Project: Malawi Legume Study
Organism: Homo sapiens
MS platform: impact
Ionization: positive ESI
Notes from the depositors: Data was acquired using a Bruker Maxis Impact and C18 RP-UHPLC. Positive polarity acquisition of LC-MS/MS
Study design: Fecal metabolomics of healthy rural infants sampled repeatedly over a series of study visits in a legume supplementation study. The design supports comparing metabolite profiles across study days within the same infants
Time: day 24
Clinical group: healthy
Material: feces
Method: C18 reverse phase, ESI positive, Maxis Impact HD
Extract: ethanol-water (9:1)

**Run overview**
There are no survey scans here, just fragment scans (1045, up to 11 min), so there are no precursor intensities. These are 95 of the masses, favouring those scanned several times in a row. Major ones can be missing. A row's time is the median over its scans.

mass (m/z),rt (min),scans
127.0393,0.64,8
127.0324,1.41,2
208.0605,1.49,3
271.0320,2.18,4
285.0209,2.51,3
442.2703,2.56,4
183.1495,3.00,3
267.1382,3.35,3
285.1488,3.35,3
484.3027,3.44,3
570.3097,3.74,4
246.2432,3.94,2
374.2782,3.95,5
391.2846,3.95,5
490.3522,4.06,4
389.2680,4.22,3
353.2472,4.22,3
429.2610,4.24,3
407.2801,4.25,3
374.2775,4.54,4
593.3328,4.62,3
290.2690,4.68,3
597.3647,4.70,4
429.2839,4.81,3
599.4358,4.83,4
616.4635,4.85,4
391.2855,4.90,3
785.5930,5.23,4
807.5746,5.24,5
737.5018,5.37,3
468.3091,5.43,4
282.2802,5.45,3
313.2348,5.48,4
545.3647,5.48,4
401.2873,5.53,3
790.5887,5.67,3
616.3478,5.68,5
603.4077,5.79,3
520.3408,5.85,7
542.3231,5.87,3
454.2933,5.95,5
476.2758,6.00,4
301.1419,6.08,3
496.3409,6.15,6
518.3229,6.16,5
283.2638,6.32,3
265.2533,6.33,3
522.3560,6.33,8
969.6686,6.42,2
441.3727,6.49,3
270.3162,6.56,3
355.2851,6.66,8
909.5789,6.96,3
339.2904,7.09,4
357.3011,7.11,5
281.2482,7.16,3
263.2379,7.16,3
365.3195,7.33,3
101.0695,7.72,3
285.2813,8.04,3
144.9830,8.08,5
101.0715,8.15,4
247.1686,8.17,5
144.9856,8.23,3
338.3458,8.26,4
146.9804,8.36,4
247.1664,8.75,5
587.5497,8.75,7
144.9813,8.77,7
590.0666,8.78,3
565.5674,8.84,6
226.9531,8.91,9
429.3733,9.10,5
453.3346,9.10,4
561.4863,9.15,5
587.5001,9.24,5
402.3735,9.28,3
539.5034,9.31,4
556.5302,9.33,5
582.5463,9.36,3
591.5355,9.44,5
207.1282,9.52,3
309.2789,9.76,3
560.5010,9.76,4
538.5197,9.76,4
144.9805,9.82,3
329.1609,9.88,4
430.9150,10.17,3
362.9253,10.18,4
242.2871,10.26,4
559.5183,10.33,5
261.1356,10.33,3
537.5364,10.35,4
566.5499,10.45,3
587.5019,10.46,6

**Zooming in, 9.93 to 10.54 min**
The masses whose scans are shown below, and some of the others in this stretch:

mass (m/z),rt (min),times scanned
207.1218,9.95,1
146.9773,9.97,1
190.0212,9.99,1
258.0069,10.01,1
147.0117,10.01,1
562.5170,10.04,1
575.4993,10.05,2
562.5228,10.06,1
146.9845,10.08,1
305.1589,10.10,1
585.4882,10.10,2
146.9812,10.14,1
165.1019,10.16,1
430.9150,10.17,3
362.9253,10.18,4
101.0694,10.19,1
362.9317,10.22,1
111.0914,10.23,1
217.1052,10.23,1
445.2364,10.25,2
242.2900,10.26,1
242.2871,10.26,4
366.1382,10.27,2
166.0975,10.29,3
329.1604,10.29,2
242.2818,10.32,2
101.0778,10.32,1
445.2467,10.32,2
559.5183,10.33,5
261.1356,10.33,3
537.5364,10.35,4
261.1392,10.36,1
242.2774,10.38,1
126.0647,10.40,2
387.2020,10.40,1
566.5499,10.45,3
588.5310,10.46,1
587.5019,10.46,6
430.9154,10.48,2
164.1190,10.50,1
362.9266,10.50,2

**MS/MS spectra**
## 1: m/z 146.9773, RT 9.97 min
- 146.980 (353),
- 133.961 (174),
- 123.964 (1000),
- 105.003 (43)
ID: Likely inorganic or metal-containing ion. Estimated probability 0.80.

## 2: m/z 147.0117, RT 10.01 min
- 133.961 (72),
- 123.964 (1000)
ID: Likely inorganic or metal-containing ion. Estimated probability 0.80.

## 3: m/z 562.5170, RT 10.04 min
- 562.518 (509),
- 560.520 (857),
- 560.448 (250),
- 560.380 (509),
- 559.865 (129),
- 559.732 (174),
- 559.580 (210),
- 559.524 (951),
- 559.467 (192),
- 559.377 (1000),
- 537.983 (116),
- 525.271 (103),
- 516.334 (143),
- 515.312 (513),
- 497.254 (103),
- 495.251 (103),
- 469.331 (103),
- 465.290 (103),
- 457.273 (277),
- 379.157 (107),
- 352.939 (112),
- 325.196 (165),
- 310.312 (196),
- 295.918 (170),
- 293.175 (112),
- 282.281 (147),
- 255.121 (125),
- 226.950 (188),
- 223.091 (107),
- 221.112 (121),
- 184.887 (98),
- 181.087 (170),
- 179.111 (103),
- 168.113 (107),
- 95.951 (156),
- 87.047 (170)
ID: Best ion formula, uncertain: C36H68NO3+. A better scan would help confirm this.

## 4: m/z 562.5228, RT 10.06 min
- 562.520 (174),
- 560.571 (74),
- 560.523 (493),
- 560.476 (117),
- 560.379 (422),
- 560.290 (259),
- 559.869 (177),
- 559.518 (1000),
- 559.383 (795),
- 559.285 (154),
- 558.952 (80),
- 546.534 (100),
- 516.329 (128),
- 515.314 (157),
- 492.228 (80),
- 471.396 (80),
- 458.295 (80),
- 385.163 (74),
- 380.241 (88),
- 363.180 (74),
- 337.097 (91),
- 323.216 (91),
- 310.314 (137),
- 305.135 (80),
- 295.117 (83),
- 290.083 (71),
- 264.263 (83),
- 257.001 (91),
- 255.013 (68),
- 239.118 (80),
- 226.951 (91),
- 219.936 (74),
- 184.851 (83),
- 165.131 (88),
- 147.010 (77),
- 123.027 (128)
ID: Best ion formula, uncertain: C36H68NO3+. A better scan would help confirm this. Much of the strong signal is not assigned to this ion.

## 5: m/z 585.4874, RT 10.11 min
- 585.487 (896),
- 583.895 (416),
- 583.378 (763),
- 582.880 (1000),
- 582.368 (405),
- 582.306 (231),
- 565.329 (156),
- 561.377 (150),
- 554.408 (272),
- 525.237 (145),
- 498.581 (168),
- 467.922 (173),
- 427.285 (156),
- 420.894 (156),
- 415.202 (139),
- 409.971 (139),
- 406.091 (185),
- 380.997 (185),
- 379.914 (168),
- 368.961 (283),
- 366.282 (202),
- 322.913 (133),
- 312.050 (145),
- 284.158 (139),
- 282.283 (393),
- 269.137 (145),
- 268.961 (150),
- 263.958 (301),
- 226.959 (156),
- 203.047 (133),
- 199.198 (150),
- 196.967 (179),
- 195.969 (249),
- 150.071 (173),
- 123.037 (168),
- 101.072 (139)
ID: Best ion formula, uncertain: C36H66NaO4+. A better scan would help confirm this. Much of the strong signal is not assigned to this ion.

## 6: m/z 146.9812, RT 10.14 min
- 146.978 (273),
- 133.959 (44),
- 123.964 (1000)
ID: Likely inorganic or metal-containing ion. Estimated probability 0.80.

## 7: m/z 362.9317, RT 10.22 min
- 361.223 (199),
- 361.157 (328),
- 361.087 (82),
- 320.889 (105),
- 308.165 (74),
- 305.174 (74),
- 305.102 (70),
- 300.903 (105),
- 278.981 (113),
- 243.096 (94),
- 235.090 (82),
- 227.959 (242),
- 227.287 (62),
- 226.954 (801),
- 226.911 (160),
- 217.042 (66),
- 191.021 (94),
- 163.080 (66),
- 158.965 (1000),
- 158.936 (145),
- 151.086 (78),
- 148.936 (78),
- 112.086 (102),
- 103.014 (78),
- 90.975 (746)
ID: Likely inorganic or metal-containing ion. Estimated probability 0.80.

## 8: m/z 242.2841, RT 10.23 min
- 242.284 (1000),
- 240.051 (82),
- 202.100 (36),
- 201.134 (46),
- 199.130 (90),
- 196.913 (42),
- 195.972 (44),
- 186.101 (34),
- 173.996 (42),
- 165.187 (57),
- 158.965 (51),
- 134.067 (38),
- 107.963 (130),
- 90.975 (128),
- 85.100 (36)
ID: Best ion formula, uncertain: C16H36N+.

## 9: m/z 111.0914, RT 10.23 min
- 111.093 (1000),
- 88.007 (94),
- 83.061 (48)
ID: The ion is C6H11N2+.

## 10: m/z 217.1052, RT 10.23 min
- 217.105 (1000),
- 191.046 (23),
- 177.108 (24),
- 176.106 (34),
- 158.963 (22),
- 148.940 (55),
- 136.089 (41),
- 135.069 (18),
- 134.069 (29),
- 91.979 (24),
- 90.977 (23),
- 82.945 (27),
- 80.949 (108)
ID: Likely inorganic or metal-containing ion. A better scan would help confirm this. Estimated probability 0.78.

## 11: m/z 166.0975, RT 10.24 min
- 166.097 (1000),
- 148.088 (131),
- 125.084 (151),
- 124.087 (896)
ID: C8H12N3O+; most likely C8H11N3O as [M+H]+. No structure assigned. Estimated probability 0.83.
Annotated peaks: 166.097 C8H12N3O+ (precursor); 148.088 C8H10N3+; 124.087 C6H10N3+
Candidates for C8H11N3O [M+H]+, with the chance of each: N-(2,4-diaminophenyl)acetamide, CC(=O)Nc1ccc(N)cc1N 6%; CC(=O)Nc1ccc(C)c(N)n1 (in silico) 5%; CC(=O)Nc1nc(N)ccc1C (in silico) 4%; CC(=O)Nc1cc(C)cc(N)n1 (in silico) 4%; something else 81%

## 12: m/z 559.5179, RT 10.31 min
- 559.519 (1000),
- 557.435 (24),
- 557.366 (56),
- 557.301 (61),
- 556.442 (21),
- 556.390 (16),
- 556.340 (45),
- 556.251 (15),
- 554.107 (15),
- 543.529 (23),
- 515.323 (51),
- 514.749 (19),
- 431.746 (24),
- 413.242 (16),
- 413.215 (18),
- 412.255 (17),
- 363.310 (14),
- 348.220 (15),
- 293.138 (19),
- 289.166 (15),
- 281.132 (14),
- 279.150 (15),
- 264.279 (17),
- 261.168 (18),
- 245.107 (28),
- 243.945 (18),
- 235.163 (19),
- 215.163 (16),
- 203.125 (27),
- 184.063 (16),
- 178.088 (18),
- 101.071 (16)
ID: Best ion formula, uncertain: C34H68N2NaO2+. Another ion of the same compound would help confirm this.

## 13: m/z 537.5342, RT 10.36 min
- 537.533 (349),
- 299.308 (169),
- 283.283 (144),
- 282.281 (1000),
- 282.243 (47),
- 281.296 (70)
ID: [M+H]+ of C34H68N2O2; a weak lead is N-[2-(hexadecanoylamino)ethyl]hexadecanamide, CCCCCCCCCCCCCCCC(=O)NCCNC(=O)CCCCCCCCCCCCCCC or something close to it. Estimated probability 0.69. Likely class: Fatty Acyls.
Annotated peaks: 537.533 C34H69N2O2+ (precursor); 299.308 C18H39N2O+; 282.281 C18H36NO+; 282.243 C17H32NO2+; 281.296 C18H37N2+

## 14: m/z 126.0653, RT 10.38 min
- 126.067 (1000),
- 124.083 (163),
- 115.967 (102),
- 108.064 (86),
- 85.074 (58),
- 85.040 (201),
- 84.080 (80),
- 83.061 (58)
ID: Best ion formula, uncertain: C5H8N3O+. A better scan would help confirm this.

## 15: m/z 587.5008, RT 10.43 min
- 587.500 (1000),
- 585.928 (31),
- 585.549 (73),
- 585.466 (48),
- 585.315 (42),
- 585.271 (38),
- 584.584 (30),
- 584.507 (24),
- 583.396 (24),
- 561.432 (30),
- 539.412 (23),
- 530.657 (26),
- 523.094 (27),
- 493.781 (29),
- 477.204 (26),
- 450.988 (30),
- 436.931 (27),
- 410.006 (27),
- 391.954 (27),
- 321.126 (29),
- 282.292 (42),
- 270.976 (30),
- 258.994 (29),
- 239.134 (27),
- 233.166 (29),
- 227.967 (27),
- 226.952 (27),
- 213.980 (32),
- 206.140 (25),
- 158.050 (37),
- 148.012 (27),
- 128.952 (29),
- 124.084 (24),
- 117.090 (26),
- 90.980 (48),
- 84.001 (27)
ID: Best ion formula, uncertain: C36H68NaO4+. Another ion of the same compound would help confirm this.

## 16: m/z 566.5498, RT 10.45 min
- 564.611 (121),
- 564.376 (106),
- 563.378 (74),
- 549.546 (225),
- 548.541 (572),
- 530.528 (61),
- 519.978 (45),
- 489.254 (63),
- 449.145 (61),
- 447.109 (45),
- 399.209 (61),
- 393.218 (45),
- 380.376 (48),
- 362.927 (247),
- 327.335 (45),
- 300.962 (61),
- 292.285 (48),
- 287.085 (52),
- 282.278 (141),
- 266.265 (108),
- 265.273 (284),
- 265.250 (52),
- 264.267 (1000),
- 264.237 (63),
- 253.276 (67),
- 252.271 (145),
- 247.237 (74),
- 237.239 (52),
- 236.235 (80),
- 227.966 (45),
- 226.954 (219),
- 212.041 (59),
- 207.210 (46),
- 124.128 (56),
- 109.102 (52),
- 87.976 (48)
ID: [M+H]+ of Cer 18:1;O2/18:0, C36H71NO3 (rule-based lipid annotation).
Annotated peaks: 548.541 C36H70NO2+; 530.528 C36H68NO+; 282.278 C18H36NO+; 264.267 C18H34N+; 109.102 C8H13+

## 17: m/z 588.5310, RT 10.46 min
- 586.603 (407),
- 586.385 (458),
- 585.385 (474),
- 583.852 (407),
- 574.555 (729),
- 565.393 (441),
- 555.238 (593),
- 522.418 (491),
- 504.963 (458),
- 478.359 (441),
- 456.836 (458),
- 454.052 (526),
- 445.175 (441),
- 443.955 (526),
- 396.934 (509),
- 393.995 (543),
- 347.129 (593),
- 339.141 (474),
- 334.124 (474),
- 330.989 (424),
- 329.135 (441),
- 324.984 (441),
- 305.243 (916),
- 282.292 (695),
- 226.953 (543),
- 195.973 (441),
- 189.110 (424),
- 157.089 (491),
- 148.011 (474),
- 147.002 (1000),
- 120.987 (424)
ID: Appears at about the same time as scan 16, and together they fit one molecule, C36H71NO3, as [M+H]+ there and [M+Na]+ here. From this scan alone: Best ion formula, uncertain: C38H70NO3+. A better scan would help confirm this.

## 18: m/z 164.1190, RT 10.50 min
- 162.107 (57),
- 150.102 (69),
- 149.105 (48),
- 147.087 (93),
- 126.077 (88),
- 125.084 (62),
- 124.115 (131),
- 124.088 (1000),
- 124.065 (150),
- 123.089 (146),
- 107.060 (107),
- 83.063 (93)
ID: C9H14N3+; most likely C9H13N3 as [M+H]+. No structure assigned. A better scan would help confirm this. Estimated probability 0.75.
Annotated peaks: 150.102 C8H12N3+; 124.088 C6H10N3+; 107.060 C6H7N2+

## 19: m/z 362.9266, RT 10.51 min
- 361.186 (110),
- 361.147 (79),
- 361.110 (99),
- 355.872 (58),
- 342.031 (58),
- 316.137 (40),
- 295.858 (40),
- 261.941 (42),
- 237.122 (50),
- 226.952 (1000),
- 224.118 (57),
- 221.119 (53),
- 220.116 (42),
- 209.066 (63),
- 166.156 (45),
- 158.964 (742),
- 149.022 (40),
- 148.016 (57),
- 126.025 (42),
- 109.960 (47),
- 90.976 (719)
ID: Likely salt cluster ion. Estimated probability 0.80.

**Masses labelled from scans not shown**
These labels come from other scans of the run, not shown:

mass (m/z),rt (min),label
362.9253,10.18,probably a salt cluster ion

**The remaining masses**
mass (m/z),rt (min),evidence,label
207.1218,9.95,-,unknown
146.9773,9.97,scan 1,probably an inorganic or metal-containing ion
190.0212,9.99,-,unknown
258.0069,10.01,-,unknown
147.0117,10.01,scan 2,probably an inorganic or metal-containing ion
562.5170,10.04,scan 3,tentatively C36H68NO3+
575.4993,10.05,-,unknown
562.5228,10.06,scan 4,tentatively C36H68NO3+ (the spectrum may be mixed)
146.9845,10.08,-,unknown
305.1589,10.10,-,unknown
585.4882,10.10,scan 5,tentatively C36H66NaO4+ (the spectrum may be mixed)
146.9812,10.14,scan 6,probably an inorganic or metal-containing ion
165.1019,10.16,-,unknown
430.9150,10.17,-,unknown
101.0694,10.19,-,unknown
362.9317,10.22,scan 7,probably an inorganic or metal-containing ion
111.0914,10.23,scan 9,probably C6H11N2+
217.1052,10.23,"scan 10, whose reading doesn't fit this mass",unknown
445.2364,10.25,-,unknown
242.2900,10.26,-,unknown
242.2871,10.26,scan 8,tentatively C16H36N+
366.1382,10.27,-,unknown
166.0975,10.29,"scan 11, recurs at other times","probably C8H11N3O [M+H]+ (perhaps background, or a peak's tail)"
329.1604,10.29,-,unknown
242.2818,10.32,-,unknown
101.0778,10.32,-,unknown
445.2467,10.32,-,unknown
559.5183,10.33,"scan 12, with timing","probably [M+Na]+ of the molecule that gives 537.5364 (tentatively N-[2-(hexadecanoylamino)ethyl]hexadecanamide or an isomer), usually a lab contaminant"
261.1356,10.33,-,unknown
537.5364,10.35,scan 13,"tentatively N-[2-(hexadecanoylamino)ethyl]hexadecanamide or an isomer, C34H68N2O2 [M+H]+, usually a lab contaminant"
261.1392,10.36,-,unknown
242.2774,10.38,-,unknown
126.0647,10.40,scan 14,tentatively C5H8N3O+
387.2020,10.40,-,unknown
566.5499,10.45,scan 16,"Cer 18:1;O2/18:0, C36H71NO3 [M+H]+"
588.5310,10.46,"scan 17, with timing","tentatively C38H70NO3+, though it may just be [M+Na]+ of the molecule that gives 566.5499 (Cer 18:1;O2/18:0)"
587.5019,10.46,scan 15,tentatively C36H68NaO4+
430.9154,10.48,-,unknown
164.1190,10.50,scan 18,probably C9H13N3 [M+H]+
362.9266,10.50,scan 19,probably a salt cluster ion

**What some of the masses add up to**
- At 10.35 min, 2 masses probably come from one molecule, tentatively N-[2-(hexadecanoylamino)ethyl]hexadecanamide or an isomer (C34H68N2O2), usually a lab contaminant: 537.5364 [M+H]+ and 559.5183 [M+Na]+.